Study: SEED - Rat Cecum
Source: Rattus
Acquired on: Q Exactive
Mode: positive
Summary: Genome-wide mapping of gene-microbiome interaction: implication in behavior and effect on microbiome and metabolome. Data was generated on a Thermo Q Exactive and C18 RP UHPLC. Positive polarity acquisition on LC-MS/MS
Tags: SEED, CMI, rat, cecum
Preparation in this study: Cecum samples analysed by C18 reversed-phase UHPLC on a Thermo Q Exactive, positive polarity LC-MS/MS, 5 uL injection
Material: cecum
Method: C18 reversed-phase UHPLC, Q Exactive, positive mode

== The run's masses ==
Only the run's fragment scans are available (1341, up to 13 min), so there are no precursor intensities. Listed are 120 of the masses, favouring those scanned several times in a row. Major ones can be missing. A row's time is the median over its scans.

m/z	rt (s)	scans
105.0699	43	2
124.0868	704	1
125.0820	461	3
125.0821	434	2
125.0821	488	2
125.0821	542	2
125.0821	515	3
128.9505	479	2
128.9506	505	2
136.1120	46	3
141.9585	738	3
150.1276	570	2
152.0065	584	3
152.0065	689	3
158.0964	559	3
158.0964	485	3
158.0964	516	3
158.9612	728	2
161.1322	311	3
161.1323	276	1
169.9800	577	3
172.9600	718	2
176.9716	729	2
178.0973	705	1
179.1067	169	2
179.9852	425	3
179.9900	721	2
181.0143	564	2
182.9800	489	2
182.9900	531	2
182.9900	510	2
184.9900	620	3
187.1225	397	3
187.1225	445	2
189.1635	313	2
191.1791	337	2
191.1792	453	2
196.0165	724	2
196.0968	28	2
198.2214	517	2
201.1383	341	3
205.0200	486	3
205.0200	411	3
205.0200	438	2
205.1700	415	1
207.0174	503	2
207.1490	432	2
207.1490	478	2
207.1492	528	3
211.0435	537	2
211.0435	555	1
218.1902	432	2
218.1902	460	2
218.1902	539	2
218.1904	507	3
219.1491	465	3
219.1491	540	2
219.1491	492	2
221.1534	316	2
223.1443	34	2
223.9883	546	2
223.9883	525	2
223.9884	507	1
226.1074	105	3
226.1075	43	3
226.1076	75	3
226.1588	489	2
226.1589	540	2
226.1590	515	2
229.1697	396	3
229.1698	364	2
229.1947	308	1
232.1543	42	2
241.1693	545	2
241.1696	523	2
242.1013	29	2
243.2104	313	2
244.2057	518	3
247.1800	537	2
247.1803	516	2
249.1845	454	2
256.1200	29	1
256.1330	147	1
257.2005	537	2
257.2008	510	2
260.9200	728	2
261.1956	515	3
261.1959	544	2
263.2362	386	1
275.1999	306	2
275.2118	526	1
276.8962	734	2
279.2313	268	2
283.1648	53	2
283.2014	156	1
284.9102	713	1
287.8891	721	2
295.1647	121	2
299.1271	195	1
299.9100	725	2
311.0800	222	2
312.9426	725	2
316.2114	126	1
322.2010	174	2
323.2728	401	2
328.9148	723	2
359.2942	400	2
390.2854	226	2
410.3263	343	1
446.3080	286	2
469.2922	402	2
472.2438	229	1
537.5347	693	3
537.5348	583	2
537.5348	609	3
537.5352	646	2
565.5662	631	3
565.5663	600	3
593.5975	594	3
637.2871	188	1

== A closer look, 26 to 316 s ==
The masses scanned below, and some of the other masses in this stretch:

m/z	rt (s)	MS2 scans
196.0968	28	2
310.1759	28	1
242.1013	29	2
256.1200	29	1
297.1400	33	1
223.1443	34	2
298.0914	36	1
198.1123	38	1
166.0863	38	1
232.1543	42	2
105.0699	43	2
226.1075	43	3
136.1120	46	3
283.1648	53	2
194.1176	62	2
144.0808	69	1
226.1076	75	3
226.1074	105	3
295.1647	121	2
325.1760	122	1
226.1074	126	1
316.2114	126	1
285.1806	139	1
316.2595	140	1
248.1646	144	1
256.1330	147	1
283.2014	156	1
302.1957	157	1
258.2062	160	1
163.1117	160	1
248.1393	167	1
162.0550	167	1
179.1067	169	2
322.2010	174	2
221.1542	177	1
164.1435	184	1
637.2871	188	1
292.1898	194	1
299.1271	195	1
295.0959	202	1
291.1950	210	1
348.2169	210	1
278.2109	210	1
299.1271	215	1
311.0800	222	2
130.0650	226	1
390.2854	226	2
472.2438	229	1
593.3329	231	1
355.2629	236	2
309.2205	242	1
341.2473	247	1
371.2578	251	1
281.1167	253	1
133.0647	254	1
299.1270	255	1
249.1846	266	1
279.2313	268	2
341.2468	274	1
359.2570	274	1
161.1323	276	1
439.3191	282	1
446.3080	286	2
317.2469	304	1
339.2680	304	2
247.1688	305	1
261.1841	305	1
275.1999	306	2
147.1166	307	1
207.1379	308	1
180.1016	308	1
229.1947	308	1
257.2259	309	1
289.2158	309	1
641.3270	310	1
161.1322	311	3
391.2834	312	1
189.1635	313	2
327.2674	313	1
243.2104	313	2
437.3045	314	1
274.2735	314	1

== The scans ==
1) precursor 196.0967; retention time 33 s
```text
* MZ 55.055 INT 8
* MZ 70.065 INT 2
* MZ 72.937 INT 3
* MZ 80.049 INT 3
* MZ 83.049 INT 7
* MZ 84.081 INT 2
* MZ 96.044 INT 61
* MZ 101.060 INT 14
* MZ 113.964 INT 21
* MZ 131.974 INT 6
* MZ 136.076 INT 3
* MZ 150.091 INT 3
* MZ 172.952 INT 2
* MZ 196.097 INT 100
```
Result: Composition C10H14NO3+; not identified further. Confidence 0.97.
Candidates for C10H13NO3 [M+H]+, with the chance of each:
- 5-(4-oxo-1-pyridinyl)pentanoic acid, O=C(O)CCCCn1ccc(=O)cc1 15%
- O=C([O-])CCCC[n+]1cccc(O)c1 (in silico) 4%
- none of these 81%
Assigned peaks:
- 55.055: C4H7+
- 80.049: C5H6N+
- 83.049: C5H7O+
- 96.044: C5H6NO+
- 101.060: C5H9O2+
- 136.076: C8H10NO+
- 150.091: C9H12NO+
- 196.097: C10H14NO3+ precursor

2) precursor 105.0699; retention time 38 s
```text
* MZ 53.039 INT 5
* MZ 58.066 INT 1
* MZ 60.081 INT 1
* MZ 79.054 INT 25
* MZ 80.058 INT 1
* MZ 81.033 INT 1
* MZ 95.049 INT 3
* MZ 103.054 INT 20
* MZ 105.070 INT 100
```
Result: Composition C8H9+; not identified further. Confidence 1.00.
Assigned peaks:
- 53.039: C4H5+
- 79.054: C6H7+
- 105.070: C8H9+ precursor

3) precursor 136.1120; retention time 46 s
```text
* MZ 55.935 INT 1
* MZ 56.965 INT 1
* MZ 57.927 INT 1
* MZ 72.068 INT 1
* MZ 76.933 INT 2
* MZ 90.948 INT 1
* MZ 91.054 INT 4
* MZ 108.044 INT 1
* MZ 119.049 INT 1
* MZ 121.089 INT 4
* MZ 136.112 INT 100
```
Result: Composition C9H14N+; not identified further. Confidence 1.00.
Assigned peaks:
- 91.054: C7H7+
- 121.089: C8H11N+•
- 136.112: C9H14N+ precursor

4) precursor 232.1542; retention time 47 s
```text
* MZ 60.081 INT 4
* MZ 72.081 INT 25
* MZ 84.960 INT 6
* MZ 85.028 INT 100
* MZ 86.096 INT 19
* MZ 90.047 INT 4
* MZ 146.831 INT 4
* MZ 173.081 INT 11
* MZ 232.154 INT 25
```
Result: Fragments are those of a acylcarnitine. Mass fits CAR 4:0, C11H21NO4, as [M+H]+. Branching and the place of the chain on the backbone are not determined.
Assigned peaks:
- 60.081: C3H10N+
- 72.081: C4H10N+
- 85.028: C4H5O2+
- 86.096: C5H12N+
- 173.081: C8H13O4+
- 232.154: C11H22NO4+ precursor

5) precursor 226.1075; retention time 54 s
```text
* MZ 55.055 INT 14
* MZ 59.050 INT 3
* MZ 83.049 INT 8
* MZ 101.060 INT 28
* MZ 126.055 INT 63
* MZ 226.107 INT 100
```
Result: Best ion formula, uncertain: C11H16NO4+. Confidence 0.63.
Candidates for C11H15NO4 [M+H]+, with the chance of each:
- 5-(3-hydroxy-2-methyl-4-oxo-1-pyridinyl)pentanoic acid, Cc1c(O)c(=O)ccn1CCCCC(=O)O 35%
- none of these 65%
Assigned peaks:
- 55.055: C4H7+
- 59.050: C3H7O+
- 83.049: C5H7O+
- 101.060: C5H9O2+
- 126.055: C6H8NO2+
- 226.107: C11H16NO4+ precursor

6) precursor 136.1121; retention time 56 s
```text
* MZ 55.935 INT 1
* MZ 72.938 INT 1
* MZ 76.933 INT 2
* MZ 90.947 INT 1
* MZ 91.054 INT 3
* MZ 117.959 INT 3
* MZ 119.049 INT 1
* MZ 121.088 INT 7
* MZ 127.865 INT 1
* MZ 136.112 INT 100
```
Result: Composition C9H14N+; not identified further. Confidence 1.00.
Assigned peaks:
- 91.054: C7H7+
- 121.088: C8H11N+•
- 136.112: C9H14N+ precursor

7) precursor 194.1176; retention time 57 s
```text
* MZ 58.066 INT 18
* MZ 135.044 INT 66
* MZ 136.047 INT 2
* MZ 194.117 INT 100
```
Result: C11H16NO2+; most likely C11H15NO2 as [M+H]+. No structure assigned. Confidence 0.91.
Candidates for C11H15NO2 [M+H]+, with the chance of each:
- 1,3-Benzodioxolylbutanamine, CCC(N)Cc1ccc2c(c1)OCO2 10%
- CNC(C)Cc1cccc(C(=O)O)c1 (in silico) 6%
- 3-[[ethyl(methyl)amino]methyl]benzoic acid, CCN(C)Cc1cccc(C(=O)O)c1 5%
- none of these 79%
Assigned peaks:
- 58.066: C3H8N+
- 135.044: C8H7O2+
- 194.117: C11H16NO2+ precursor

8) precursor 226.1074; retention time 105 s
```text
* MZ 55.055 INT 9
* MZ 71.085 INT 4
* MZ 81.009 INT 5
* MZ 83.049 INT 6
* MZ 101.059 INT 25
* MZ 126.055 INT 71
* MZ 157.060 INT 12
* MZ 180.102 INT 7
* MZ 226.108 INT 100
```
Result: Best ion formula, uncertain: C11H16NO4+. Confidence 0.63.
Candidates for C11H15NO4 [M+H]+, with the chance of each:
- 5-(3-hydroxy-2-methyl-4-oxo-1-pyridinyl)pentanoic acid, Cc1c(O)c(=O)ccn1CCCCC(=O)O 35%
- none of these 65%
Assigned peaks:
- 55.055: C4H7+
- 71.085: C5H11+
- 83.049: C5H7O+
- 101.059: C5H9O2+
- 126.055: C6H8NO2+
- 180.102: C10H14NO2+
- 226.108: C11H16NO4+ precursor

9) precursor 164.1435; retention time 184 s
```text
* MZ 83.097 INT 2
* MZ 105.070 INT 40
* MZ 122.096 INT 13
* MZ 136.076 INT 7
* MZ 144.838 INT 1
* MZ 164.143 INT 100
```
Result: C11H18N+; most likely C11H17N as [M+H]+. No structure assigned. Confidence 0.98.
Candidates for C11H17N [M+H]+, with the chance of each:
- N-(2-phenylethyl)propan-2-amine, CC(C)NCCc1ccccc1 21%
- none of these 79%
Assigned peaks:
- 105.070: C8H9+
- 122.096: C8H12N+
- 164.143: C11H18N+ precursor

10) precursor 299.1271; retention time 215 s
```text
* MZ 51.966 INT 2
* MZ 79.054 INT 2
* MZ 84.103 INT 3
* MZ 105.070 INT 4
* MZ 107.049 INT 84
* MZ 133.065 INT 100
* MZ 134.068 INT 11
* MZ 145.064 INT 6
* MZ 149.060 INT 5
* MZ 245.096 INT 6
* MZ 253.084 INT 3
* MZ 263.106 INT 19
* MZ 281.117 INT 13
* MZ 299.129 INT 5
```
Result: Enterolactone, C18H18O4, [M+H]+, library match (level 2). SMILES O=C1OCC(Cc2cccc(O)c2)C1Cc1cccc(O)c1. Belongs to Furanoid lignans.
Assigned peaks:
- 79.054: C6H7+
- 105.070: C8H9+
- 107.049: C7H7O+ (piece *Cc1cccc(O)c1)
- 133.065: C9H9O+
- 145.064: C10H9O+
- 149.060: C9H9O2+
- 245.096: C18H13O+
- 263.106: C18H15O2+
- 281.117: C18H17O3+
- 299.129: C18H19O4+ precursor

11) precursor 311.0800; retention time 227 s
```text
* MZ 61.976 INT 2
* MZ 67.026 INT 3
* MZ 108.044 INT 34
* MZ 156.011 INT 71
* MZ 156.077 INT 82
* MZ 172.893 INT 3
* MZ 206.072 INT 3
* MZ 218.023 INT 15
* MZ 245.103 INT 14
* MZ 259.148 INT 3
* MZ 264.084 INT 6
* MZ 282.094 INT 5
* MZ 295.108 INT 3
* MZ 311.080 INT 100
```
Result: [M+H]+ of Sulfadimethoxine (C12H14N4O4S); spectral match. COc1cc(NS(=O)(=O)c2ccc(N)cc2)nc(OC)n1. Class: Benzenoids / Benzene and substituted derivatives.
Assigned peaks:
- 108.044: C6H6NO+
- 156.011: C6H6NO2S+ (piece *S(=O)(=O)c1ccc(N)cc1)
- 156.077: C6H10N3O2+ (piece *Nc1cc(OC)nc(OC)n1)
- 218.023: C6H8N3O4S+ (piece *S(=O)(=O)Nc1cc(OC)nc(OC)n1)
- 245.103: C12H13N4O2+
- 311.080: C12H15N4O4S+ precursor

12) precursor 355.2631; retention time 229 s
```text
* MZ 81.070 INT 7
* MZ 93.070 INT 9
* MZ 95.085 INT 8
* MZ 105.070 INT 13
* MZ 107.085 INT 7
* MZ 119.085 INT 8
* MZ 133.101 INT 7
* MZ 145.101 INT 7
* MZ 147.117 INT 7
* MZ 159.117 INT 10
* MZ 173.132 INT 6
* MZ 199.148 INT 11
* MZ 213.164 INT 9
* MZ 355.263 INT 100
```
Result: Composition C24H35O2+; not identified further. Confidence 1.00. Likely class: Steroids and steroid derivatives.
Assigned peaks:
- 81.070: C6H9+
- 93.070: C7H9+
- 95.085: C7H11+
- 105.070: C8H9+
- 107.085: C8H11+
- 119.085: C9H11+
- 133.101: C10H13+
- 145.101: C11H13+
- 147.117: C11H15+
- 159.117: C12H15+
- 173.132: C13H17+
- 199.148: C15H19+
- 213.164: C16H21+
- 355.263: C24H35O2+ precursor

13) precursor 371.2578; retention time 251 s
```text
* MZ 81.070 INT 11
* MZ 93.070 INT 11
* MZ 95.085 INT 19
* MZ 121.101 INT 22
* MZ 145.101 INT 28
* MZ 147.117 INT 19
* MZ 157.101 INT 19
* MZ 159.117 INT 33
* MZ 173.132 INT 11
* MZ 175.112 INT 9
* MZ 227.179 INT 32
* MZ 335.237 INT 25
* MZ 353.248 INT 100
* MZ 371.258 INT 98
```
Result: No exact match. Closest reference: Muricholic acid, CC(CCC(=O)O)C1CCC2C3C(O)C(O)C4CC(O)CCC4(C)C3CCC12C ([M+H-2H2O]+ 373.2737), shifted by -2.0157 (-H2). (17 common, 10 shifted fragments) Ion formula C24H35O3+. The scaffold is a hypothesis.
Assigned peaks:
- 81.070: C6H9+
- 93.070: C7H9+
- 95.085: C7H11+
- 121.101: C9H13+
- 145.101: C11H13+
- 147.117: C11H15+
- 157.101: C12H13+
- 159.117: C12H15+
- 173.132: C13H17+
- 175.112: C12H15O+
- 227.179: C17H23+
- 335.237: C24H31O+
- 353.248: C24H33O2+
- 371.258: C24H35O3+ precursor

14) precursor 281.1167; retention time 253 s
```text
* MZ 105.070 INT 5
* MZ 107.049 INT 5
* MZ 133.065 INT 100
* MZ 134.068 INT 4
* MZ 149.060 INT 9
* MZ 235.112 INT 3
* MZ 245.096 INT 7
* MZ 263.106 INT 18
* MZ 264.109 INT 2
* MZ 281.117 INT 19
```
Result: Composition C18H17O3+; not identified further. Confidence 0.98. Likely class: Furanoid lignans.
Assigned peaks:
- 105.070: C8H9+
- 107.049: C7H7O+
- 133.065: C9H9O+
- 149.060: C9H9O2+
- 245.096: C18H13O+
- 263.106: C18H15O2+
- 281.117: C18H17O3+ precursor

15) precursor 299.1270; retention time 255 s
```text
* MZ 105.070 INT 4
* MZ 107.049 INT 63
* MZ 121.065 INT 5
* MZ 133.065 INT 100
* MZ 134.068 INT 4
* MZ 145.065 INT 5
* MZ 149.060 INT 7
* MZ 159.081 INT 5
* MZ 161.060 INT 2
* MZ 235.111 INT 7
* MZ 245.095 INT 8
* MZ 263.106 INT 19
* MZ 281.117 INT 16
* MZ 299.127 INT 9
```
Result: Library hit: Enterolactone; C18H18O4; [M+H]+; O=C1OCC(Cc2cccc(O)c2)C1Cc1cccc(O)c1. Class: Lignans, neolignans and related compounds / Furanoid lignans.
Assigned peaks:
- 105.070: C8H9+
- 107.049: C7H7O+ (piece *Cc1cccc(O)c1)
- 121.065: C8H9O+
- 133.065: C9H9O+
- 145.065: C10H9O+
- 149.060: C9H9O2+
- 159.081: C11H11O+
- 161.060: C10H9O2+
- 235.111: C17H15O+
- 245.095: C18H13O+
- 263.106: C18H15O2+
- 281.117: C18H17O3+
- 299.127: C18H19O4+ precursor

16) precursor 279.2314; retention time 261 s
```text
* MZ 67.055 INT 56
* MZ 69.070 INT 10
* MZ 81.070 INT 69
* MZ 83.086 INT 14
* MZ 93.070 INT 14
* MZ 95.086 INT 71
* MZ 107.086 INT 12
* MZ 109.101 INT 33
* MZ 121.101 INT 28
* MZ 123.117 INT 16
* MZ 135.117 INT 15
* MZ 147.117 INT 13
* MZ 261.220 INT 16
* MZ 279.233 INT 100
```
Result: Composition C18H31O2+; not identified further. Confidence 1.00. Likely class: Fatty Acyls.
Assigned peaks:
- 67.055: C5H7+
- 69.070: C5H9+
- 81.070: C6H9+
- 83.086: C6H11+
- 93.070: C7H9+
- 95.086: C7H11+
- 107.086: C8H11+
- 109.101: C8H13+
- 121.101: C9H13+
- 123.117: C9H15+
- 135.117: C10H15+
- 147.117: C11H15+
- 279.233: C18H31O2+ precursor

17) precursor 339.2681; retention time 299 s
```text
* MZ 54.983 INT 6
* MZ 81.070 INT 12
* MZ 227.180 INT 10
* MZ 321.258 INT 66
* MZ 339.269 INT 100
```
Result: Composition C24H35O+; not identified further. Confidence 0.90.
Candidates for C24H34O [M+H]+, with the chance of each:
- CC12CCC3C(CCC4CC(=C5C=CC=C5)CCC43C)C1CCC2O 25%
- C=CCC12CCC(C=C)CC1=CCC1C3CCCC(=O)C3(C)CCC12 4%
- CC(C=CC1CC1(C)c1ccc2c(c1)C(C)(C)CCC2(C)C)=CCO 3%
- none of these 68%
Assigned peaks:
- 81.070: C6H9+
- 227.180: C17H23+
- 321.258: C24H33+
- 339.269: C24H35O+ precursor

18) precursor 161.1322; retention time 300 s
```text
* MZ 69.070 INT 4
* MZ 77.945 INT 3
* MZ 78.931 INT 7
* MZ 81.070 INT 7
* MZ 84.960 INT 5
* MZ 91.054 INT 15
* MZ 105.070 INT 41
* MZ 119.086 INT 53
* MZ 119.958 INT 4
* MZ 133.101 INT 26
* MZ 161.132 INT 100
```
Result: Composition C12H17+; not identified further. Confidence 1.00.
Assigned peaks:
- 69.070: C5H9+
- 81.070: C6H9+
- 91.054: C7H7+
- 105.070: C8H9+
- 119.086: C9H11+
- 133.101: C10H13+
- 161.132: C12H17+ precursor

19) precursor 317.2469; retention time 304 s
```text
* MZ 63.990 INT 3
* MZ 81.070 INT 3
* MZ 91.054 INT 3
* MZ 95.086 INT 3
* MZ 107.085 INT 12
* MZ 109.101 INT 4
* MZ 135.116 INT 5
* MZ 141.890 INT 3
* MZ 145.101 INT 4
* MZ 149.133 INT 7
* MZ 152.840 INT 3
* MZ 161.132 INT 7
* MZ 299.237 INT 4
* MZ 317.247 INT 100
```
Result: C21H33O2+; most likely C21H32O2 as [M+H]+. No structure assigned. Confidence 0.89.
Assigned peaks:
- 81.070: C6H9+
- 91.054: C7H7+
- 95.086: C7H11+
- 107.085: C8H11+
- 109.101: C8H13+
- 135.116: C10H15+
- 145.101: C11H13+
- 149.133: C11H17+
- 161.132: C12H17+
- 299.237: C21H31O+
- 317.247: C21H33O2+ precursor

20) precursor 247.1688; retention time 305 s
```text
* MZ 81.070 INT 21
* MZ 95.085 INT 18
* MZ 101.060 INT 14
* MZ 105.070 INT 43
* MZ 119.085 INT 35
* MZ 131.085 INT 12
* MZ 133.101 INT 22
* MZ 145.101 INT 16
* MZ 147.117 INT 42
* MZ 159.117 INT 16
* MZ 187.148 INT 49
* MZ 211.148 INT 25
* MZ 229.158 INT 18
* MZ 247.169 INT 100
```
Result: Composition C16H23O2+; not identified further. Confidence 1.00.
Assigned peaks:
- 81.070: C6H9+
- 95.085: C7H11+
- 101.060: C5H9O2+
- 105.070: C8H9+
- 119.085: C9H11+
- 131.085: C10H11+
- 133.101: C10H13+
- 145.101: C11H13+
- 147.117: C11H15+
- 159.117: C12H15+
- 187.148: C14H19+
- 211.148: C16H19+
- 229.158: C16H21O+
- 247.169: C16H23O2+ precursor

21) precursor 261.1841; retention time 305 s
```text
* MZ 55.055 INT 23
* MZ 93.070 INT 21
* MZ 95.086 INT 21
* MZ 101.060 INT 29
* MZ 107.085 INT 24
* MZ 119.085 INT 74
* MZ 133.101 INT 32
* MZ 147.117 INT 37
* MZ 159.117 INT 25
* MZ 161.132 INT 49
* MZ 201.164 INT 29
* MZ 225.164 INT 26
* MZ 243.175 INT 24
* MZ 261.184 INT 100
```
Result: Composition C17H25O2+; not identified further. Confidence 1.00.
Assigned peaks:
- 55.055: C4H7+
- 93.070: C7H9+
- 95.086: C7H11+
- 101.060: C5H9O2+
- 107.085: C8H11+
- 119.085: C9H11+
- 133.101: C10H13+
- 147.117: C11H15+
- 159.117: C12H15+
- 161.132: C12H17+
- 201.164: C15H21+
- 225.164: C17H21+
- 243.175: C17H23O+
- 261.184: C17H25O2+ precursor

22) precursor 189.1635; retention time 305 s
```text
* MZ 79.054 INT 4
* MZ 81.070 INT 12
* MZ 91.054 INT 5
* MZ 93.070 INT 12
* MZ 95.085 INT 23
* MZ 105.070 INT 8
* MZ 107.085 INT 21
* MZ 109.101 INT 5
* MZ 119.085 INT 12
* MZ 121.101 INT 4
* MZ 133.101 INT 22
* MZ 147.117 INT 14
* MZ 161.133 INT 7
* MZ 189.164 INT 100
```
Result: Composition C14H21+; not identified further. Confidence 1.00.
Assigned peaks:
- 79.054: C6H7+
- 81.070: C6H9+
- 91.054: C7H7+
- 93.070: C7H9+
- 95.085: C7H11+
- 105.070: C8H9+
- 107.085: C8H11+
- 109.101: C8H13+
- 119.085: C9H11+
- 121.101: C9H13+
- 133.101: C10H13+
- 147.117: C11H15+
- 161.133: C12H17+
- 189.164: C14H21+ precursor

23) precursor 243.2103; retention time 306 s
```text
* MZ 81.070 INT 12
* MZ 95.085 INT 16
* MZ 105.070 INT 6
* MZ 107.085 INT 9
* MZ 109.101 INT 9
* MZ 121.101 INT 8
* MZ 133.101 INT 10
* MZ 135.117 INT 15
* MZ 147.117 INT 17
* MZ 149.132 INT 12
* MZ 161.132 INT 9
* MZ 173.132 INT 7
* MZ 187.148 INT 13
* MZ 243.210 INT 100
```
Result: Composition C18H27+; not identified further. Confidence 1.00.
Assigned peaks:
- 81.070: C6H9+
- 95.085: C7H11+
- 105.070: C8H9+
- 107.085: C8H11+
- 109.101: C8H13+
- 121.101: C9H13+
- 133.101: C10H13+
- 135.117: C10H15+
- 147.117: C11H15+
- 149.132: C11H17+
- 161.132: C12H17+
- 173.132: C13H17+
- 187.148: C14H19+
- 243.210: C18H27+ precursor

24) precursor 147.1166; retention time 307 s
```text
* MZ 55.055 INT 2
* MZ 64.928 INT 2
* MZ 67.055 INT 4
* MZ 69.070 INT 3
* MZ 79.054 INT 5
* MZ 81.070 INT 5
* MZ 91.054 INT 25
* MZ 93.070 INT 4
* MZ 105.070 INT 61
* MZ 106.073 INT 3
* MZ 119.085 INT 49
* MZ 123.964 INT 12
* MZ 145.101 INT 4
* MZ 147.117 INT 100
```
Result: Composition C11H15+; not identified further. Confidence 1.00.
Assigned peaks:
- 55.055: C4H7+
- 67.055: C5H7+
- 69.070: C5H9+
- 79.054: C6H7+
- 81.070: C6H9+
- 91.054: C7H7+
- 93.070: C7H9+
- 105.070: C8H9+
- 119.085: C9H11+
- 147.117: C11H15+ precursor

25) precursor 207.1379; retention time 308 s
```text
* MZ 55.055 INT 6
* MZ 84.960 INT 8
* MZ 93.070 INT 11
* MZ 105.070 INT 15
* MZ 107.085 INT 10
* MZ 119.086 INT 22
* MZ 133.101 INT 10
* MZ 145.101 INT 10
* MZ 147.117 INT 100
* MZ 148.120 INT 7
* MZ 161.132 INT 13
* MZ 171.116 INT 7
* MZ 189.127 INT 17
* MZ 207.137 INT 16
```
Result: Composition C13H19O2+; not identified further. Confidence 1.00.
Assigned peaks:
- 55.055: C4H7+
- 93.070: C7H9+
- 105.070: C8H9+
- 107.085: C8H11+
- 119.086: C9H11+
- 133.101: C10H13+
- 145.101: C11H13+
- 147.117: C11H15+
- 161.132: C12H17+
- 171.116: C13H15+
- 189.127: C13H17O+
- 207.137: C13H19O2+ precursor

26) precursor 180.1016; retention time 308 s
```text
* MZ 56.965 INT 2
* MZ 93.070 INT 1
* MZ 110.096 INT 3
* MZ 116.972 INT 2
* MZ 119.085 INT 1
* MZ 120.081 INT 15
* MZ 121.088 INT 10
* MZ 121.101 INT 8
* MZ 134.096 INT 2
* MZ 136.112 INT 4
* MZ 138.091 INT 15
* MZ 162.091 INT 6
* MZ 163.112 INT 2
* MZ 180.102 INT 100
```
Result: Composition C10H14NO2+; not identified further. Confidence 0.99.
Assigned peaks:
- 93.070: C7H9+
- 110.096: C7H12N+
- 119.085: C9H11+
- 120.081: C8H10N+
- 121.088: C8H11N+•
- 121.101: C9H13+
- 134.096: C9H12N+
- 136.112: C9H14N+
- 138.091: C8H12NO+
- 162.091: C10H12NO+
- 180.102: C10H14NO2+ precursor

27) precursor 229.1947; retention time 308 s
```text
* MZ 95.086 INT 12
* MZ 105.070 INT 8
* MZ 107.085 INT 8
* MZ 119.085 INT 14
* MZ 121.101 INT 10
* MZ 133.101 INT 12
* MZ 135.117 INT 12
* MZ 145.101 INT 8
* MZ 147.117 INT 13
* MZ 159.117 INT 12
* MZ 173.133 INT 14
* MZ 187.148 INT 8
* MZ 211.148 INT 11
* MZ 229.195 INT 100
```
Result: Composition C17H25+; not identified further. Confidence 0.99.
Assigned peaks:
- 95.086: C7H11+
- 105.070: C8H9+
- 107.085: C8H11+
- 119.085: C9H11+
- 121.101: C9H13+
- 133.101: C10H13+
- 135.117: C10H15+
- 145.101: C11H13+
- 147.117: C11H15+
- 159.117: C12H15+
- 173.133: C13H17+
- 187.148: C14H19+
- 229.195: C17H25+ precursor

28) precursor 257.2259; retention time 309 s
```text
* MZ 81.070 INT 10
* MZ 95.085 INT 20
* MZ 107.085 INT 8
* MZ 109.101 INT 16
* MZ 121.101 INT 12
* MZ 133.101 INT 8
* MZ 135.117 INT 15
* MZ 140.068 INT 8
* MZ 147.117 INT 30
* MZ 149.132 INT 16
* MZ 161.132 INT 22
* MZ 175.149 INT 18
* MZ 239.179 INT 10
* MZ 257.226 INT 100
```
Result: Composition C19H29+; not identified further. Confidence 1.00. Likely class: Steroids and steroid derivatives.
Candidates, with the chance of each:
- Androstane-3,17-diol, CC12CCC3C(CCC4CC(O)CCC43C)C1CCC2O as [M+H-2H2O]+ 14%
- CC12CCCC1C1CC=C3CC(O)CCC3(C)C1CC2 as [M+H-H2O]+ 9%
- CC12CCCC=C1CCC1C2CCC2(C)C(O)CCC12 as [M+H-H2O]+ 9%
- none of these 68%
Assigned peaks:
- 81.070: C6H9+
- 95.085: C7H11+
- 107.085: C8H11+
- 109.101: C8H13+
- 121.101: C9H13+
- 133.101: C10H13+
- 135.117: C10H15+
- 147.117: C11H15+
- 149.132: C11H17+
- 161.132: C12H17+
- 175.149: C13H19+
- 257.226: C19H29+ precursor

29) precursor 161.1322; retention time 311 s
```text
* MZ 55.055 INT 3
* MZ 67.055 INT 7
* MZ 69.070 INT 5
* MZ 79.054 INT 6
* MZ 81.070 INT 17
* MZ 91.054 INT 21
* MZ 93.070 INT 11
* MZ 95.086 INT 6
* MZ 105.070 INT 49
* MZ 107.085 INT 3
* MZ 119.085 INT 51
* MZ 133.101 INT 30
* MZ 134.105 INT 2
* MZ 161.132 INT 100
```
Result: Composition C12H17+; not identified further. Confidence 0.99.
Assigned peaks:
- 55.055: C4H7+
- 67.055: C5H7+
- 69.070: C5H9+
- 79.054: C6H7+
- 81.070: C6H9+
- 91.054: C7H7+
- 93.070: C7H9+
- 95.086: C7H11+
- 105.070: C8H9+
- 107.085: C8H11+
- 119.085: C9H11+
- 133.101: C10H13+
- 161.132: C12H17+ precursor

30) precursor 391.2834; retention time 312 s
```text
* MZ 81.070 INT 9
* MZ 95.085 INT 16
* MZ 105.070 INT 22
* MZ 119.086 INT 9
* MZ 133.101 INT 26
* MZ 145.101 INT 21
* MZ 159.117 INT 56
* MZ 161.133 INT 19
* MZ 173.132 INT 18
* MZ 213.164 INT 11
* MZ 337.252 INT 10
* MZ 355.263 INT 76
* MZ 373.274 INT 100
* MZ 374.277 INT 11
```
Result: Composition C24H39O4+; not identified further. Confidence 1.00. Likely class: Steroids and steroid derivatives.
Assigned peaks:
- 81.070: C6H9+
- 95.085: C7H11+
- 105.070: C8H9+
- 119.086: C9H11+
- 133.101: C10H13+
- 145.101: C11H13+
- 159.117: C12H15+
- 161.133: C12H17+
- 173.132: C13H17+
- 213.164: C16H21+
- 337.252: C24H33O+
- 355.263: C24H35O2+
- 373.274: C24H37O3+

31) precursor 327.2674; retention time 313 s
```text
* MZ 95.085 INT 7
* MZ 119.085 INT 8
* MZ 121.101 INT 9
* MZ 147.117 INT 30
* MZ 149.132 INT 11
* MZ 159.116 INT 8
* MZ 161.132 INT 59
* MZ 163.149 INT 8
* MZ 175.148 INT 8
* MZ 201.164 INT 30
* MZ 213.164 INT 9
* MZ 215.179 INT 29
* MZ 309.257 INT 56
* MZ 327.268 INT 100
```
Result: Composition C23H35O+; not identified further. Confidence 1.00. Likely class: Steroids and steroid derivatives.
Candidates for C23H34O [M+H]+, with the chance of each:
- C=C1C=CCC23CCC4C(CCC5CC(O)CCC54C)C2CCC13 7%
- C#CC(C)C1CCC2C3CC=C4CC(O)CCC4(C)C3CCC12C 6%
- CC1CC(O)CC2CCC3=C4CCC5CCCCC5C4=CCC3C12 3%
- none of these 84%
Assigned peaks:
- 95.085: C7H11+
- 119.085: C9H11+
- 121.101: C9H13+
- 147.117: C11H15+
- 149.132: C11H17+
- 159.116: C12H15+
- 161.132: C12H17+
- 163.149: C12H19+
- 175.148: C13H19+
- 201.164: C15H21+
- 213.164: C16H21+
- 215.179: C16H23+
- 309.257: C23H33+
- 327.268: C23H35O+ precursor

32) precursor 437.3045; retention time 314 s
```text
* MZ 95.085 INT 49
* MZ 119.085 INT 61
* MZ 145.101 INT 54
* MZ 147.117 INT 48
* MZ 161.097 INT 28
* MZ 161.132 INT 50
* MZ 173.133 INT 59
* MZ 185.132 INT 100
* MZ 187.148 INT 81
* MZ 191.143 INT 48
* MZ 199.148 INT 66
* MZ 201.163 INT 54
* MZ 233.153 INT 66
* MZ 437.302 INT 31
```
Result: Composition C29H41O3+; not identified further. Confidence 1.00.
Assigned peaks:
- 95.085: C7H11+
- 119.085: C9H11+
- 145.101: C11H13+
- 147.117: C11H15+
- 161.097: C11H13O+
- 161.132: C12H17+
- 173.133: C13H17+
- 185.132: C14H17+
- 187.148: C14H19+
- 191.143: C13H19O+
- 199.148: C15H19+
- 201.163: C15H21+
- 233.153: C15H21O2+
- 437.302: C29H41O3+ precursor

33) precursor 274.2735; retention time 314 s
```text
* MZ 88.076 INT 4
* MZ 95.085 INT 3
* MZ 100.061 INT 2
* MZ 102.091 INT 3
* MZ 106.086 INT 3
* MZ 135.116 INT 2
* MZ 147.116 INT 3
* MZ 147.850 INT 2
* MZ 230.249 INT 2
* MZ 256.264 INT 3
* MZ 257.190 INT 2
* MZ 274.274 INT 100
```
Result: Composition C16H36NO2+; not identified further. Confidence 1.00. Likely class: Fatty Acyls.
Assigned peaks:
- 95.085: C7H11+
- 135.116: C10H15+
- 256.264: C16H34NO+
- 274.274: C16H36NO2+ precursor

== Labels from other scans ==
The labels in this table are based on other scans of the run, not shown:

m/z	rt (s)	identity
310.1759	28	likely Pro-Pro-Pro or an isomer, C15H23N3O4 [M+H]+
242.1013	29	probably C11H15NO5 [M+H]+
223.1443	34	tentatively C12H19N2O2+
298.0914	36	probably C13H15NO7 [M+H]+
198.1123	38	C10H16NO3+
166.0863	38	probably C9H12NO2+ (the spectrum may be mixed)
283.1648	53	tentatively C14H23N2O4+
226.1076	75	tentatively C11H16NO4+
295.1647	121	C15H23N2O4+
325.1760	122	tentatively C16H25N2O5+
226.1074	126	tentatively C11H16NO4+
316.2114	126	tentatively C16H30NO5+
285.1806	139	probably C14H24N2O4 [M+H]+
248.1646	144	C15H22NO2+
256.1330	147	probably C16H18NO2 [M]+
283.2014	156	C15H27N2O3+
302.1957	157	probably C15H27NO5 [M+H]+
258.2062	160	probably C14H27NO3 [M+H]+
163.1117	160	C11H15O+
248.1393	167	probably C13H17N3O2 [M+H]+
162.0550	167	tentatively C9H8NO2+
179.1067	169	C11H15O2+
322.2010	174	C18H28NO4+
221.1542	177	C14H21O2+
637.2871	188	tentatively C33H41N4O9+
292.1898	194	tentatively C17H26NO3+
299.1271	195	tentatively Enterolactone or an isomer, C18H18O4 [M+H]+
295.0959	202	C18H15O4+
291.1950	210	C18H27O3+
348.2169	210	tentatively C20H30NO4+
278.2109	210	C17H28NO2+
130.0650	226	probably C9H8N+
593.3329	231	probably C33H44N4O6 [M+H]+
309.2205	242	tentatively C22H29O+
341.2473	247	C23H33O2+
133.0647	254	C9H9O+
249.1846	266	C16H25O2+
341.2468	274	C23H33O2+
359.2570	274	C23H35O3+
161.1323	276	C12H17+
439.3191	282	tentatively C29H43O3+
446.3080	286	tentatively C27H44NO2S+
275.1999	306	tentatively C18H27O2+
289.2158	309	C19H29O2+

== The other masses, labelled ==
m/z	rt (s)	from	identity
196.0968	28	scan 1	C10H14NO3+
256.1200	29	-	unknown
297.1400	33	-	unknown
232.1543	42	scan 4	CAR 4:0, C11H21NO4 [M+H]+
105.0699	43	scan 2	C8H9+
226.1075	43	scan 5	tentatively C11H16NO4+
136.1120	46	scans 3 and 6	C9H14N+
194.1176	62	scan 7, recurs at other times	probably C11H15NO2 [M+H]+ (perhaps background, or a peak's tail)
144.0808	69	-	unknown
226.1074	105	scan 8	tentatively C11H16NO4+
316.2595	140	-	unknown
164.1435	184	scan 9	probably C11H17N [M+H]+
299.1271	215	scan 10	putatively Enterolactone, C18H18O4 [M+H]+
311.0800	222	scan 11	putatively Sulfadimethoxine, C12H14N4O4S [M+H]+, often an added standard
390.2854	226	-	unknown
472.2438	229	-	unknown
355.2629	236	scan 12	C24H35O2+
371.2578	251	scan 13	C24H35O3+
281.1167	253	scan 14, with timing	probably [M+H-H2O]+ of the molecule that gives 299.1270 (putatively Enterolactone)
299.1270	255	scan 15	putatively Enterolactone, C18H18O4 [M+H]+
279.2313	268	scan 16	C18H31O2+
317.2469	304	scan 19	probably C21H32O2 [M+H]+
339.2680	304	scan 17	C24H35O+
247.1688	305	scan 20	C16H23O2+
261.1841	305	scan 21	C17H25O2+
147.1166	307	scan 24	C11H15+
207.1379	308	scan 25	C13H19O2+
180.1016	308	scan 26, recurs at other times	C10H14NO2+ (perhaps background, or a peak's tail)
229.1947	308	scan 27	C17H25+
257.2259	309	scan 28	C19H29+
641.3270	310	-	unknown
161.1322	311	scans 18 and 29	C12H17+
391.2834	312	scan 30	C24H39O4+
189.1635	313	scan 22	C14H21+
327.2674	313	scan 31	C23H35O+
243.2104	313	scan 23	C18H27+
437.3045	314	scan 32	C29H41O3+
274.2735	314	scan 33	C16H36NO2+

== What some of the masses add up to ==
- At 255 s, 2 masses probably come from one molecule, putatively Enterolactone (C18H18O4): 299.1270 [M+H]+ and 281.1167 [M+H-H2O]+.